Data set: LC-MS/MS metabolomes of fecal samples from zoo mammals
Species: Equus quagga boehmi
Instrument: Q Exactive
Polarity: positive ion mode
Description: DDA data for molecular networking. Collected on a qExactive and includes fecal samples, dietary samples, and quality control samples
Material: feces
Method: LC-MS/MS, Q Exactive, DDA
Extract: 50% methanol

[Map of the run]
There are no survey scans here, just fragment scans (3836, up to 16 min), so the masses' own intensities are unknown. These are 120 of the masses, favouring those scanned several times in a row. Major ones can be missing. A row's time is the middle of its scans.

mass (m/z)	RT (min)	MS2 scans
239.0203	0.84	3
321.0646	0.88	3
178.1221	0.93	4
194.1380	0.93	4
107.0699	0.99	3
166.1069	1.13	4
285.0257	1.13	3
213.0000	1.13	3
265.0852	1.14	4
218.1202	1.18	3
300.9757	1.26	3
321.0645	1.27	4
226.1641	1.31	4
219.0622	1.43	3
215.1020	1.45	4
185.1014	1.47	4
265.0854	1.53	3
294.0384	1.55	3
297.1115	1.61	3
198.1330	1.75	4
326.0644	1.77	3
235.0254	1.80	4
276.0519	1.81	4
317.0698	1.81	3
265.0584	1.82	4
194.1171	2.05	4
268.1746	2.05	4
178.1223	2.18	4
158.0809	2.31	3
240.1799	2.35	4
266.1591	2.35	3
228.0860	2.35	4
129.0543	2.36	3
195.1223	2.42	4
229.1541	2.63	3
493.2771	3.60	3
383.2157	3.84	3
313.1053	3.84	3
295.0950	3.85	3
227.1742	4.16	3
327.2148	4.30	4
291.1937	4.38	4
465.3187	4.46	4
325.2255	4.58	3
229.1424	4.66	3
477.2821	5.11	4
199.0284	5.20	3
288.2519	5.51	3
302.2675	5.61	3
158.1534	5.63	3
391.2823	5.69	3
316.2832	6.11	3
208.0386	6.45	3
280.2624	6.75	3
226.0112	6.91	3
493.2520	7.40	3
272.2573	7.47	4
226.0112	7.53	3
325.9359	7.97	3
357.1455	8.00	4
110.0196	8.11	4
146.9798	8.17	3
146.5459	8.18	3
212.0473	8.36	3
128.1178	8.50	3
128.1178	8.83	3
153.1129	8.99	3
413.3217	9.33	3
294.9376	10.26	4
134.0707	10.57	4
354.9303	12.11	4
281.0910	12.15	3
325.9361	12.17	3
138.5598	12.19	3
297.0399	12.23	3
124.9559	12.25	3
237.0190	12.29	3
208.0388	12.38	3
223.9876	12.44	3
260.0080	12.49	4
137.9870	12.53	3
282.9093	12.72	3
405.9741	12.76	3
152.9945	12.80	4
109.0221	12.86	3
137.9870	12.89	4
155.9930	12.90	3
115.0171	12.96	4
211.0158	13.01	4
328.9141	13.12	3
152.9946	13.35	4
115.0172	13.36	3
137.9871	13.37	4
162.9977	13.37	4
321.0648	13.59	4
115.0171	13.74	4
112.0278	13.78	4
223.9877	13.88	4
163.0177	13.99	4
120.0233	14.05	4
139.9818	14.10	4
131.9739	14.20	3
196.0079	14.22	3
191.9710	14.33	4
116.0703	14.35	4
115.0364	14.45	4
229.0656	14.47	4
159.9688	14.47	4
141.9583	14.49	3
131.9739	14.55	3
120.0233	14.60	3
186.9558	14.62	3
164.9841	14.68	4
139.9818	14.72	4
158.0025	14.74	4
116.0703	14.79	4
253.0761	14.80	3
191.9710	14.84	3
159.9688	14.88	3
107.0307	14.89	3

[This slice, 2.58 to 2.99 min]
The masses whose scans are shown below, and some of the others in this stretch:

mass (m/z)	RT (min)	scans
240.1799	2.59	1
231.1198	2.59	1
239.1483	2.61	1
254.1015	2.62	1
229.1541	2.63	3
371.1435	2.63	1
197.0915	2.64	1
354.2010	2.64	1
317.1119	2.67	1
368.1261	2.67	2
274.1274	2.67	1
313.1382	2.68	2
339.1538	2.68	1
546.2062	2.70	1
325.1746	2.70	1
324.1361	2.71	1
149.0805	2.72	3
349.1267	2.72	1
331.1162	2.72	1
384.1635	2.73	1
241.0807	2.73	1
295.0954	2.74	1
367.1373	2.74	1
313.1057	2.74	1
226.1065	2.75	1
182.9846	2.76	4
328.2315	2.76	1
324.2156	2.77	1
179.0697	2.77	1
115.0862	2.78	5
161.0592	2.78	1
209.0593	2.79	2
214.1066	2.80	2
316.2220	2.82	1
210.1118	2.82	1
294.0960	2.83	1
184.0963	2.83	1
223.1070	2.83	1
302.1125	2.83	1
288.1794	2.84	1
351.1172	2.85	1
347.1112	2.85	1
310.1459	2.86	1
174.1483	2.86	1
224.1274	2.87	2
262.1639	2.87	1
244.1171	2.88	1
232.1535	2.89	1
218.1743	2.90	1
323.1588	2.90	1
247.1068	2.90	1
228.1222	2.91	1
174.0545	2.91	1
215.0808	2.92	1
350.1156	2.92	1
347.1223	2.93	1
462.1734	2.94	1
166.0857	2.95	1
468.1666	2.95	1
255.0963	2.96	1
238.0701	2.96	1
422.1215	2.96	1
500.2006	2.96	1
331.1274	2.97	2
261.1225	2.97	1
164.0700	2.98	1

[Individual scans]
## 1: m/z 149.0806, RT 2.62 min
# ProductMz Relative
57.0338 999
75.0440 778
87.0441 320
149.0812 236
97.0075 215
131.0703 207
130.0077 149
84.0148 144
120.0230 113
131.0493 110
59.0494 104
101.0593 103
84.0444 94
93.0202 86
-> The ion is C6H13O4+.
Assigned peaks: 149.0812 = C6H13O4+ (precursor); 131.0703 = C6H11O3+ (H2O lost); 101.0593 = C5H9O2+ (CH4O2 lost); 87.0441 = C4H7O2+ (C2H6O2 lost); 75.0440 = C3H7O2+ (C3H6O2 lost); 59.0494 = C3H7O+ (C3H6O3 lost); 57.0338 = C3H5O+ (C3H8O3 lost)

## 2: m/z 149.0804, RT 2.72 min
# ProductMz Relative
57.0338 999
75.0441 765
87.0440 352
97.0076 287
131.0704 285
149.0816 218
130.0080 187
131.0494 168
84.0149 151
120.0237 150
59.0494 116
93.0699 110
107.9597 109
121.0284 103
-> The ion is C6H13O4+.
Assigned peaks: 149.0816 = C6H13O4+ (precursor); 131.0704 = C6H11O3+ (H2O lost); 87.0440 = C4H7O2+ (C2H6O2 lost); 75.0441 = C3H7O2+ (C3H6O2 lost); 59.0494 = C3H7O+ (C3H6O3 lost); 57.0338 = C3H5O+ (C3H8O3 lost)

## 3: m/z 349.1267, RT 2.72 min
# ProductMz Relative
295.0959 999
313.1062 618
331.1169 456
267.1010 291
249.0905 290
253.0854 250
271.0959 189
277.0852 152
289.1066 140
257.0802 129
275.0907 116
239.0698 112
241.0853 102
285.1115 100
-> The ion is C18H21O7+.
Assigned peaks: 331.1169 = C18H19O6+ (H2O lost); 313.1062 = C18H17O5+ (2 H2O lost); 295.0959 = C18H15O4+ (3 H2O lost); 289.1066 = C16H17O5+ (C2H4O2 lost); 285.1115 = C17H17O4+ (CH2O2 + H2O lost); 277.0852 = C18H13O3+; 275.0907 = C15H15O5+ (C3H6O2 lost); 271.0959 = C16H15O4+ (C2H6O3 lost); 267.1010 = C17H15O3+; 257.0802 = C15H13O4+ (C3H8O3 lost); 253.0854 = C16H13O3+; 249.0905 = C17H13O2+; 241.0853 = C15H13O3+ (C3H8O4 lost); 239.0698 = C15H11O3+

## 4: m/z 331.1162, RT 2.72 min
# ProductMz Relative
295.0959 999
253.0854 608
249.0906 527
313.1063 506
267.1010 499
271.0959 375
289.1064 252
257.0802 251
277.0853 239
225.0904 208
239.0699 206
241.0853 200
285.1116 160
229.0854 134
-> The ion is C18H19O6+.
Assigned peaks: 313.1063 = C18H17O5+ (H2O lost); 295.0959 = C18H15O4+ (2 H2O lost); 289.1064 = C16H17O5+ (C2H2O lost); 285.1116 = C17H17O4+ (CH2O2 lost); 277.0853 = C18H13O3+ (3 H2O lost); 271.0959 = C16H15O4+ (C2H4O2 lost); 267.1010 = C17H15O3+ (CH2O2 + H2O lost); 257.0802 = C15H13O4+ (C3H6O2 lost); 253.0854 = C16H13O3+ (C2H6O3 lost); 249.0906 = C17H13O2+; 241.0853 = C15H13O3+ (C3H6O3 lost); 239.0699 = C15H11O3+ (C3H8O3 lost); 229.0854 = C14H13O3+ (C4H6O3 lost); 225.0904 = C15H13O2+ (C3H6O4 lost)

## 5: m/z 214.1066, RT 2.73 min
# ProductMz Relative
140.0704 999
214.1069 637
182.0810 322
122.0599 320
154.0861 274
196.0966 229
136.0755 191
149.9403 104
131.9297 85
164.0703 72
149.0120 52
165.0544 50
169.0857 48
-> The ion is C10H16NO4+.
Assigned peaks: 214.1069 = C10H16NO4+ (precursor); 196.0966 = C10H14NO3+ (H2O lost); 182.0810 = C9H12NO3+ (CH4O lost); 169.0857 = C9H13O3+ (CH3NO lost); 165.0544 = C9H9O3+; 164.0703 = C9H10NO2+; 154.0861 = C8H12NO2+ (C2H4O2 lost); 140.0704 = C7H10NO2+ (C3H6O2 lost); 136.0755 = C8H10NO+ (C2H6O3 lost); 122.0599 = C7H8NO+ (C3H8O3 lost)

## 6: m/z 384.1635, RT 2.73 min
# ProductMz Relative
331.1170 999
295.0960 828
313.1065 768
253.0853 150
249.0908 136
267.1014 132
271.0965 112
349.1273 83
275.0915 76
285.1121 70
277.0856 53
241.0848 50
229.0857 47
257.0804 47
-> Ion C18H26NO8+, likely [M+NH4]+ of C18H22O8; structure open.
Assigned peaks: 349.1273 = C18H21O7+ (H2O + NH3 lost); 331.1170 = C18H19O6+ (2 H2O + NH3 lost); 313.1065 = C18H17O5+; 295.0960 = C18H15O4+; 285.1121 = C17H17O4+; 275.0915 = C15H15O5+; 271.0965 = C16H15O4+; 267.1014 = C17H15O3+; 257.0804 = C15H13O4+; 253.0853 = C16H13O3+; 249.0908 = C17H13O2+; 241.0848 = C15H13O3+
Structure candidates for C18H22O8 [M+NH4]+, most likely first: 0.07 3-[2,3,4-tris(2-carboxyethyl)phenyl]propanoic acid, O=C(O)CCc1ccc(CCC(=O)O)c(CCC(=O)O)c1CCC(=O)O; 0.04 OCc1c(-c2c(CO)c(CO)c(CO)c(CO)c2CO)ccc(O)c1O; 0.89 other

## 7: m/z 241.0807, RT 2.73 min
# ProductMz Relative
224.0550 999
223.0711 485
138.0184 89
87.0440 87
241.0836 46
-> Ion C10H13N2O5+, likely [M+H]+ of C10H12N2O5; structure open.
Assigned peaks: 241.0836 = C10H13N2O5+ (precursor); 224.0550 = C10H10NO5+ (NH3 lost); 223.0711 = C10H11N2O4+ (H2O lost); 138.0184 = C6H4NO3+ (C4H9NO2 lost); 87.0440 = C4H7O2+ (C6H6N2O3 lost)

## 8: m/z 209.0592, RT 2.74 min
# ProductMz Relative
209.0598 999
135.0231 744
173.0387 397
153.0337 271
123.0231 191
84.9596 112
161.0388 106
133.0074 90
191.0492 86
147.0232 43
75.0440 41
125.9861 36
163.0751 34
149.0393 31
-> Ion formula probably C14H9O2+.

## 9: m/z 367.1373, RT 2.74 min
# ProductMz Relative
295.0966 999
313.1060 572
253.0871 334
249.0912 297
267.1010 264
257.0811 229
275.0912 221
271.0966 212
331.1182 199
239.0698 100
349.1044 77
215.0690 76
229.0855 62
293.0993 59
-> Comes out with scan 6, and the two masses fit one molecule, C18H22O8, as [M+NH4]+ there and [M+H]+ here. So this ion is probably C18H23O8+.
Assigned peaks: 331.1182 = C18H19O6+ (2 H2O lost); 313.1060 = C18H17O5+ (3 H2O lost); 295.0966 = C18H15O4+; 275.0912 = C15H15O5+ (C3H8O3 lost); 271.0966 = C16H15O4+; 267.1010 = C17H15O3+; 257.0811 = C15H13O4+; 249.0912 = C17H13O2+; 239.0698 = C15H11O3+; 229.0855 = C14H13O3+ (C4H10O5 lost)
Structure candidates for C18H22O8 [M+H]+, most likely first: 0.06 3-[2,3,4-tris(2-carboxyethyl)phenyl]propanoic acid, O=C(O)CCc1ccc(CCC(=O)O)c(CCC(=O)O)c1CCC(=O)O; 0.04 OCc1c(-c2c(CO)c(CO)c(CO)c(CO)c2CO)ccc(O)c1O; 0.90 other

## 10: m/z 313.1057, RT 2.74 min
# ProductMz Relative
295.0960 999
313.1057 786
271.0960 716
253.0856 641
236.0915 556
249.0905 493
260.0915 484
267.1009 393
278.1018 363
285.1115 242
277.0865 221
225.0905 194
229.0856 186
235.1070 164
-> The ion is C18H17O5+.
Assigned peaks: 313.1057 = C18H17O5+ (precursor); 295.0960 = C18H15O4+ (H2O lost); 285.1115 = C17H17O4+ (CO lost); 277.0865 = C18H13O3+ (2 H2O lost); 271.0960 = C16H15O4+ (C2H2O lost); 267.1009 = C17H15O3+ (CH2O2 lost); 253.0856 = C16H13O3+ (C2H4O2 lost); 249.0905 = C17H13O2+ (CH2O2 + H2O lost); 229.0856 = C14H13O3+ (C4H4O2 lost); 225.0905 = C15H13O2+ (C3H4O3 lost)

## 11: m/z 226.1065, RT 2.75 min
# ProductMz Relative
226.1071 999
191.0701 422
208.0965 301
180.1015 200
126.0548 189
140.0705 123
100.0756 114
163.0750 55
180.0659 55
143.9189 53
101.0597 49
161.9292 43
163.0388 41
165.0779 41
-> Ion C11H16NO4+, likely [M+H]+ of C11H15NO4; structure open.
Assigned peaks: 226.1071 = C11H16NO4+ (precursor); 208.0965 = C11H14NO3+ (H2O lost); 191.0701 = C11H11O3+ (H2O + NH3 lost); 180.1015 = C10H14NO2+ (CH2O2 lost); 180.0659 = C9H10NO3+ (C2H6O lost); 163.0750 = C10H11O2+ (CH5NO2 lost); 163.0388 = C9H7O3+; 140.0705 = C7H10NO2+ (C4H6O2 lost); 126.0548 = C6H8NO2+ (C5H8O2 lost); 101.0597 = C5H9O2+ (C6H7NO2 lost); 100.0756 = C5H10NO+ (C6H6O3 lost)

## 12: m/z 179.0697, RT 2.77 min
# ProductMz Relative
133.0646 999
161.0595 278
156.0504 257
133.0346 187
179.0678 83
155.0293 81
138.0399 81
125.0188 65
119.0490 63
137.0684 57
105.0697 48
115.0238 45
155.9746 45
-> Ion C10H11O3+, likely [M+H]+ of C10H10O3; structure open.
Assigned peaks: 161.0595 = C10H9O2+ (H2O lost); 133.0646 = C9H9O+ (CH2O2 lost); 119.0490 = C8H7O+ (C2H4O2 lost); 105.0697 = C8H9+ (C2H2O3 lost)

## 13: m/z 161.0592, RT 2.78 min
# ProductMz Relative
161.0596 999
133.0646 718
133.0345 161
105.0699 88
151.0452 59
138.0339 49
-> Appears at about the same time as scan 12, and the two masses fit one molecule, C10H10O3, as [M+H]+ there and [M+H-H2O]+ here. So this ion is probably C10H9O2+.
Assigned peaks: 161.0596 = C10H9O2+ (precursor); 133.0646 = C9H9O+ (CO lost); 105.0699 = C8H9+ (C2O2 lost)

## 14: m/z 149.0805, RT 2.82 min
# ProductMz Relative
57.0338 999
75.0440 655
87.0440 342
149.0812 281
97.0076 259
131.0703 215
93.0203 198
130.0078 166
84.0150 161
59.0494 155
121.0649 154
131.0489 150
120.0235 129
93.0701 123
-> The ion is C6H13O4+.
Assigned peaks: 149.0812 = C6H13O4+ (precursor); 131.0703 = C6H11O3+ (H2O lost); 87.0440 = C4H7O2+ (C2H6O2 lost); 75.0440 = C3H7O2+ (C3H6O2 lost); 59.0494 = C3H7O+ (C3H6O3 lost); 57.0338 = C3H5O+ (C3H8O3 lost)

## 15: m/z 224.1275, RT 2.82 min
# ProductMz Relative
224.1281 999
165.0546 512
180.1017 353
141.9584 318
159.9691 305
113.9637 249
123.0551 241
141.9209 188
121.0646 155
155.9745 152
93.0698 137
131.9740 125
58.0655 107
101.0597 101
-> Ion formula probably C12H18NO3+.

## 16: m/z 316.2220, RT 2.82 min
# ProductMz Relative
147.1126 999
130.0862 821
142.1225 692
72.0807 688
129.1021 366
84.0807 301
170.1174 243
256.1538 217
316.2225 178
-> Ion C15H30N3O4+, likely [M+H]+ of C15H29N3O4; structure open.
Assigned peaks: 316.2225 = C15H30N3O4+ (precursor); 256.1538 = C13H22NO4+ (C2H8N2 lost); 170.1174 = C9H16NO2+ (C6H14N2O2 lost); 147.1126 = C6H15N2O2+ (C9H15NO2 lost); 142.1225 = C8H16NO+ (C7H14N2O3 lost); 130.0862 = C6H12NO2+ (C9H18N2O2 lost); 129.1021 = C6H13N2O+ (C9H17NO3 lost); 84.0807 = C5H10N+; 72.0807 = C4H10N+
Structure candidates for C15H29N3O4 [M+H]+, most likely first: 0.12 CCCC(=O)NC(C(=O)NC(CCCCN)C(=O)O)C(C)C (in silico); 0.88 other

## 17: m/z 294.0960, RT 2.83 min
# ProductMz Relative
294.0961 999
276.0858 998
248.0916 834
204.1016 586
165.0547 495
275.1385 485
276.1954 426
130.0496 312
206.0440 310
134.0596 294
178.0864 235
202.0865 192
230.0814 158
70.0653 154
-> Ion C14H16NO6+, likely [M+H]+ of C14H15NO6; structure open.
Assigned peaks: 294.0961 = C14H16NO6+ (precursor); 276.0858 = C14H14NO5+ (H2O lost); 248.0916 = C13H14NO4+ (CH2O2 lost); 230.0814 = C13H12NO3+ (CH2O2 + H2O lost); 206.0440 = C10H8NO4+ (C4H8O2 lost); 204.1016 = C12H14NO2+ (C2H2O4 lost); 202.0865 = C12H12NO2+ (C2H4O4 lost); 178.0864 = C10H12NO2+ (C4H4O4 lost); 165.0547 = C9H9O3+ (C5H7NO3 lost); 134.0596 = C8H8NO+ (C6H8O5 lost); 130.0496 = C5H8NO3+ (C9H8O3 lost); 70.0653 = C4H8N+

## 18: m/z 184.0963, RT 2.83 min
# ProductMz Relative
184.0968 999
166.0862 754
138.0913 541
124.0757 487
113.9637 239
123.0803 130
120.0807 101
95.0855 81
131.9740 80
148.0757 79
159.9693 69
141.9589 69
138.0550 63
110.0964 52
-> Ion C9H14NO3+, likely [M+H]+ of C9H13NO3; structure open.
Assigned peaks: 184.0968 = C9H14NO3+ (precursor); 166.0862 = C9H12NO2+ (H2O lost); 148.0757 = C9H10NO+ (2 H2O lost); 138.0913 = C8H12NO+ (CH2O2 lost); 138.0550 = C7H8NO2+ (C2H6O lost); 124.0757 = C7H10NO+ (C2H4O2 lost); 123.0803 = C8H11O+ (CH3NO2 lost); 120.0807 = C8H10N+ (CH2O2 + H2O lost); 110.0964 = C7H12N+ (C2H2O3 lost); 95.0855 = C7H11+ (C2H3NO3 lost)

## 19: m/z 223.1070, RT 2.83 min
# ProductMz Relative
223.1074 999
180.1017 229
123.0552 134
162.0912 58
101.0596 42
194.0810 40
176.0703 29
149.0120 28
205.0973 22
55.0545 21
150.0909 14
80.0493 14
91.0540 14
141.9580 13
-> The ion is C11H15N2O3+.
Assigned peaks: 223.1074 = C11H15N2O3+ (precursor); 205.0973 = C11H13N2O2+ (H2O lost); 194.0810 = C10H12NO3+ (CH3N lost); 180.1017 = C10H14NO2+ (HNCO lost); 176.0703 = C10H10NO2+ (CH5NO lost); 162.0912 = C10H12NO+ (CH3NO2 lost); 150.0909 = C9H12NO+ (C2H3NO2 lost); 123.0552 = C6H7N2O+ (C5H8O2 lost); 101.0596 = C5H9O2+ (C6H6N2O lost); 91.0540 = C7H7+ (C4H8N2O3 lost); 80.0493 = C5H6N+ (C6H9NO3 lost); 55.0545 = C4H7+ (C7H8N2O3 lost)

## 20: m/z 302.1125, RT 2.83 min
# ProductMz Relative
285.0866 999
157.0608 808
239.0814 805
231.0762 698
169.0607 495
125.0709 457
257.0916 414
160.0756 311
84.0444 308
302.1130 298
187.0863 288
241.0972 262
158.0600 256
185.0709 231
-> The ion is C15H16N3O4+.
Assigned peaks: 302.1130 = C15H16N3O4+ (precursor); 285.0866 = C15H13N2O4+ (NH3 lost); 257.0916 = C14H13N2O3+ (CH3NO lost); 241.0972 = C14H13N2O2+ (CH3NO2 lost); 239.0814 = C14H11N2O2+ (CH5NO2 lost); 231.0762 = C12H11N2O3+ (C3H5NO lost); 187.0863 = C11H11N2O+ (C4H5NO3 lost); 185.0709 = C11H9N2O+ (C4H7NO3 lost); 169.0607 = C7H9N2O3+ (C8H7NO lost); 160.0756 = C10H10NO+ (C5H6N2O3 lost); 158.0600 = C10H8NO+ (C5H8N2O3 lost); 157.0608 = C6H9N2O3+ (C9H7NO lost); 125.0709 = C6H9N2O+ (C9H7NO3 lost); 84.0444 = C4H6NO+

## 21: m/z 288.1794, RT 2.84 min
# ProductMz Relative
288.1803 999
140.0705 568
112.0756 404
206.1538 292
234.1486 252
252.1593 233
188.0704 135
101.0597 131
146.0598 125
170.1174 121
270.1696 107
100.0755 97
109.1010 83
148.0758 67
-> Ion C14H26NO5+, likely [M+H]+ of C14H25NO5; structure open.
Assigned peaks: 288.1803 = C14H26NO5+ (precursor); 270.1696 = C14H24NO4+ (H2O lost); 252.1593 = C14H22NO3+ (2 H2O lost); 234.1486 = C14H20NO2+ (3 H2O lost); 206.1538 = C13H20NO+; 170.1174 = C9H16NO2+ (C5H10O3 lost); 148.0758 = C9H10NO+; 146.0598 = C9H8NO+; 140.0705 = C7H10NO2+ (C7H16O3 lost); 112.0756 = C6H10NO+ (C8H16O4 lost); 109.1010 = C8H13+ (C6H13NO5 lost); 101.0597 = C5H9O2+ (C9H17NO3 lost); 100.0755 = C5H10NO+ (C9H16O4 lost)

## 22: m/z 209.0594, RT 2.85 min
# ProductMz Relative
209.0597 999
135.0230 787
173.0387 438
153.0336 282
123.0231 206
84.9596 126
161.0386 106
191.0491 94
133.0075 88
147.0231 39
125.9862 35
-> Ion formula probably C14H9O2+. A better scan would help confirm this.

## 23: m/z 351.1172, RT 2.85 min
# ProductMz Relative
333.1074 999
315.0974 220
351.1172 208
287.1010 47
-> The ion is C16H19N2O7+.
Assigned peaks: 351.1172 = C16H19N2O7+ (precursor); 333.1074 = C16H17N2O6+ (H2O lost); 315.0974 = C16H15N2O5+ (2 H2O lost)

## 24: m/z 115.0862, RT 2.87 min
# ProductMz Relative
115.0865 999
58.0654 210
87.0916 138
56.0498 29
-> [M+H]+ of C5H10N2O; best candidate, uncertain: 1,3-Dimethyl-2-imidazolidinone, CN1CCN(C)C1=O.
Assigned peaks: 115.0865 = C5H11N2O+ (precursor); 87.0916 = C4H11N2+ (CO lost); 58.0654 = C3H8N+ (C2H3NO lost); 56.0498 = C3H6N+ (C2H5NO lost)
Structure candidates for C5H10N2O [M+H]+, most likely first: 0.68 1,3-Dimethyl-2-imidazolidinone, CN1CCN(C)C1=O; 0.07 1-methylpiperazin-2-one, CN1CCNCC1=O; 0.25 other

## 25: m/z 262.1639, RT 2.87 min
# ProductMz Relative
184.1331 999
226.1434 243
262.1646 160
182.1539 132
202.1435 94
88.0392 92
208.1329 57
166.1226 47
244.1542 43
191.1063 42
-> The ion is C12H24NO5+.
Assigned peaks: 262.1646 = C12H24NO5+ (precursor); 244.1542 = C12H22NO4+ (H2O lost); 226.1434 = C12H20NO3+ (2 H2O lost); 208.1329 = C12H18NO2+ (3 H2O lost); 202.1435 = C10H20NO3+ (C2H4O2 lost); 191.1063 = C12H15O2+; 184.1331 = C10H18NO2+ (C2H6O3 lost); 182.1539 = C11H20NO+ (CH4O4 lost); 166.1226 = C10H16NO+; 88.0392 = C3H6NO2+ (C9H18O3 lost)

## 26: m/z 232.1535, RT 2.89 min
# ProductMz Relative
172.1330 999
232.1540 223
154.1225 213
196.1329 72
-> The ion is C11H22NO4+.
Assigned peaks: 232.1540 = C11H22NO4+ (precursor); 196.1329 = C11H18NO2+ (2 H2O lost); 172.1330 = C9H18NO2+ (C2H4O2 lost); 154.1225 = C9H16NO+ (C2H6O3 lost)

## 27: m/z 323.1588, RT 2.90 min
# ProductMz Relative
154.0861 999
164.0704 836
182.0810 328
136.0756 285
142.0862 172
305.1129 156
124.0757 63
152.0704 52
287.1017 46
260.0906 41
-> The ion is C16H23N2O5+.
Assigned peaks: 260.0906 = C14H14NO4+; 182.0810 = C9H12NO3+ (C7H11NO2 lost); 164.0704 = C9H10NO2+ (C7H13NO3 lost); 154.0861 = C8H12NO2+ (C8H11NO3 lost); 152.0704 = C8H10NO2+ (C8H13NO3 lost); 142.0862 = C7H12NO2+ (C9H11NO3 lost); 136.0756 = C8H10NO+ (C8H13NO4 lost); 124.0757 = C7H10NO+ (C9H13NO4 lost)

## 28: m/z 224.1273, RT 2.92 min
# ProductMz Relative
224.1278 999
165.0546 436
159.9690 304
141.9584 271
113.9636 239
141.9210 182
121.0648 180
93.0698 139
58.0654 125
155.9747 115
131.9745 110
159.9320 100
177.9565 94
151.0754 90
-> The ion is C12H18NO3+. A better scan would help confirm this.

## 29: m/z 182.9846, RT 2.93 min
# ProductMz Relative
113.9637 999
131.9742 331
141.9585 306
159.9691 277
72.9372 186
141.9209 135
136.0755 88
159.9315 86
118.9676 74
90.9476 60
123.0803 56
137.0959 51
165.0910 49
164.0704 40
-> Likely inorganic or metal-containing ion.

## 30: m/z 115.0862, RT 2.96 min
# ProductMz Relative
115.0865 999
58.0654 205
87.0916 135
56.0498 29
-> [M+H]+ of C5H10N2O; best candidate, uncertain: 1,3-Dimethyl-2-imidazolidinone, CN1CCN(C)C1=O.
Assigned peaks: 115.0865 = C5H11N2O+ (precursor); 87.0916 = C4H11N2+ (CO lost); 58.0654 = C3H8N+ (C2H3NO lost); 56.0498 = C3H6N+ (C2H5NO lost)
Structure candidates for C5H10N2O [M+H]+, most likely first: 0.68 1,3-Dimethyl-2-imidazolidinone, CN1CCN(C)C1=O; 0.07 1-methylpiperazin-2-one, CN1CCNCC1=O; 0.25 other

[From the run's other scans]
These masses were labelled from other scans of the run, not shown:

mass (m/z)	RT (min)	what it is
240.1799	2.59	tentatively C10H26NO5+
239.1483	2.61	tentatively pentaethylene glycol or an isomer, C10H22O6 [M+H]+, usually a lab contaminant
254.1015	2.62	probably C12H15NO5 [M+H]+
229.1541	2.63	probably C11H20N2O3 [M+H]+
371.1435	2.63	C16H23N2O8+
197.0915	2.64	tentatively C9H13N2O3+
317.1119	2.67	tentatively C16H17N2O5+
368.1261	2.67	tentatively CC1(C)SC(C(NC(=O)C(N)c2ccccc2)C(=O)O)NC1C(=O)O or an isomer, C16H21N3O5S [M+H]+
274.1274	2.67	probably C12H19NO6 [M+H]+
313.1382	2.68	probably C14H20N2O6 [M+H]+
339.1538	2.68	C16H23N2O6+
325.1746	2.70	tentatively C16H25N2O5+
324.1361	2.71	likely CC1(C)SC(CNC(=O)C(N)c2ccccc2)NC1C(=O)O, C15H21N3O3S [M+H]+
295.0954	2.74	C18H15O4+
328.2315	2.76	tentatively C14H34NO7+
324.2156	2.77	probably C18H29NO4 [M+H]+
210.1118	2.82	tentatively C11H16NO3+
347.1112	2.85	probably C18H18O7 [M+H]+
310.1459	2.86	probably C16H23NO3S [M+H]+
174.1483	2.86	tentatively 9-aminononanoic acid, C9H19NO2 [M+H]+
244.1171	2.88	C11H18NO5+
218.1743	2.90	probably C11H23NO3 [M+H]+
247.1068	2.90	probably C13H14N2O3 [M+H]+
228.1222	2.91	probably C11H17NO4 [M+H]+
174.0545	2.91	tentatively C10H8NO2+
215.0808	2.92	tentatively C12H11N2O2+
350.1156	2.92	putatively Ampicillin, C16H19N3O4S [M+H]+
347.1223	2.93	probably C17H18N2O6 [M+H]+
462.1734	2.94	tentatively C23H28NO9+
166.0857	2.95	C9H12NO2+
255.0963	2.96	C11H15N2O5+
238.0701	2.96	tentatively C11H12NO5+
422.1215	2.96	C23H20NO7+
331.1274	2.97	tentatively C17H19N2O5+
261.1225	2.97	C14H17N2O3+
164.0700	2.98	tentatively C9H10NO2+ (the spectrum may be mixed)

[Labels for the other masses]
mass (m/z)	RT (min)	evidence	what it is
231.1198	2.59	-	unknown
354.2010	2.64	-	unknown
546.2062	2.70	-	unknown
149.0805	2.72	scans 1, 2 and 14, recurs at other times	C6H13O4+ (perhaps background, or a peak's tail)
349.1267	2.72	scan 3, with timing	probably [M+H-H2O]+ of the molecule that gives 367.1373 (C18H22O8)
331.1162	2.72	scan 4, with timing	probably [M+H-2H2O]+ of the molecule that gives 367.1373 (C18H22O8)
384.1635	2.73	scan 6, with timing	probably [M+NH4]+ of the molecule that gives 367.1373 (C18H22O8)
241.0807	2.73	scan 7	probably C10H12N2O5 [M+H]+
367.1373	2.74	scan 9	probably C18H22O8 [M+H]+
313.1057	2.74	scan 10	C18H17O5+
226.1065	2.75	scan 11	probably C11H15NO4 [M+H]+
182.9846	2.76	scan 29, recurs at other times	probably an inorganic or metal-containing ion (perhaps background, or a peak's tail)
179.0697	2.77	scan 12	probably C10H10O3 [M+H]+
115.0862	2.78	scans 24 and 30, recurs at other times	tentatively 1,3-Dimethyl-2-imidazolidinone, C5H10N2O [M+H]+ (perhaps background, or a peak's tail)
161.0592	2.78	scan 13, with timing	probably [M+H-H2O]+ of the molecule that gives 179.0697 (C10H10O3)
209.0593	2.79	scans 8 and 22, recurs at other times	tentatively C14H9O2+ (perhaps background, or a peak's tail)
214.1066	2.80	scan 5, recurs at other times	C10H16NO4+ (perhaps background, or a peak's tail)
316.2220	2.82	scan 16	probably C15H29N3O4 [M+H]+
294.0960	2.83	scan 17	probably C14H15NO6 [M+H]+
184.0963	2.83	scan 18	probably C9H13NO3 [M+H]+
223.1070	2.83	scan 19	C11H15N2O3+
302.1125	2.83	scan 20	C15H16N3O4+
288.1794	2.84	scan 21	probably C14H25NO5 [M+H]+
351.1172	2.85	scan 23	C16H19N2O7+
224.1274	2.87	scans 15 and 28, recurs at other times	tentatively C12H18NO3+ (perhaps background, or a peak's tail)
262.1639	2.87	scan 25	C12H24NO5+
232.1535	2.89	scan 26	C11H22NO4+
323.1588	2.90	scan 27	C16H23N2O5+
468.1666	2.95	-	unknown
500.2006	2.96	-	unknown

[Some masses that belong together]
- At 2.74 min, 4 masses probably come from one molecule, C18H22O8: 367.1373 [M+H]+, 384.1635 [M+NH4]+, 349.1267 [M+H-H2O]+ and 331.1162 [M+H-2H2O]+.
- At 2.77 min, 2 masses probably come from one molecule, C10H10O3: 179.0697 [M+H]+ and 161.0592 [M+H-H2O]+.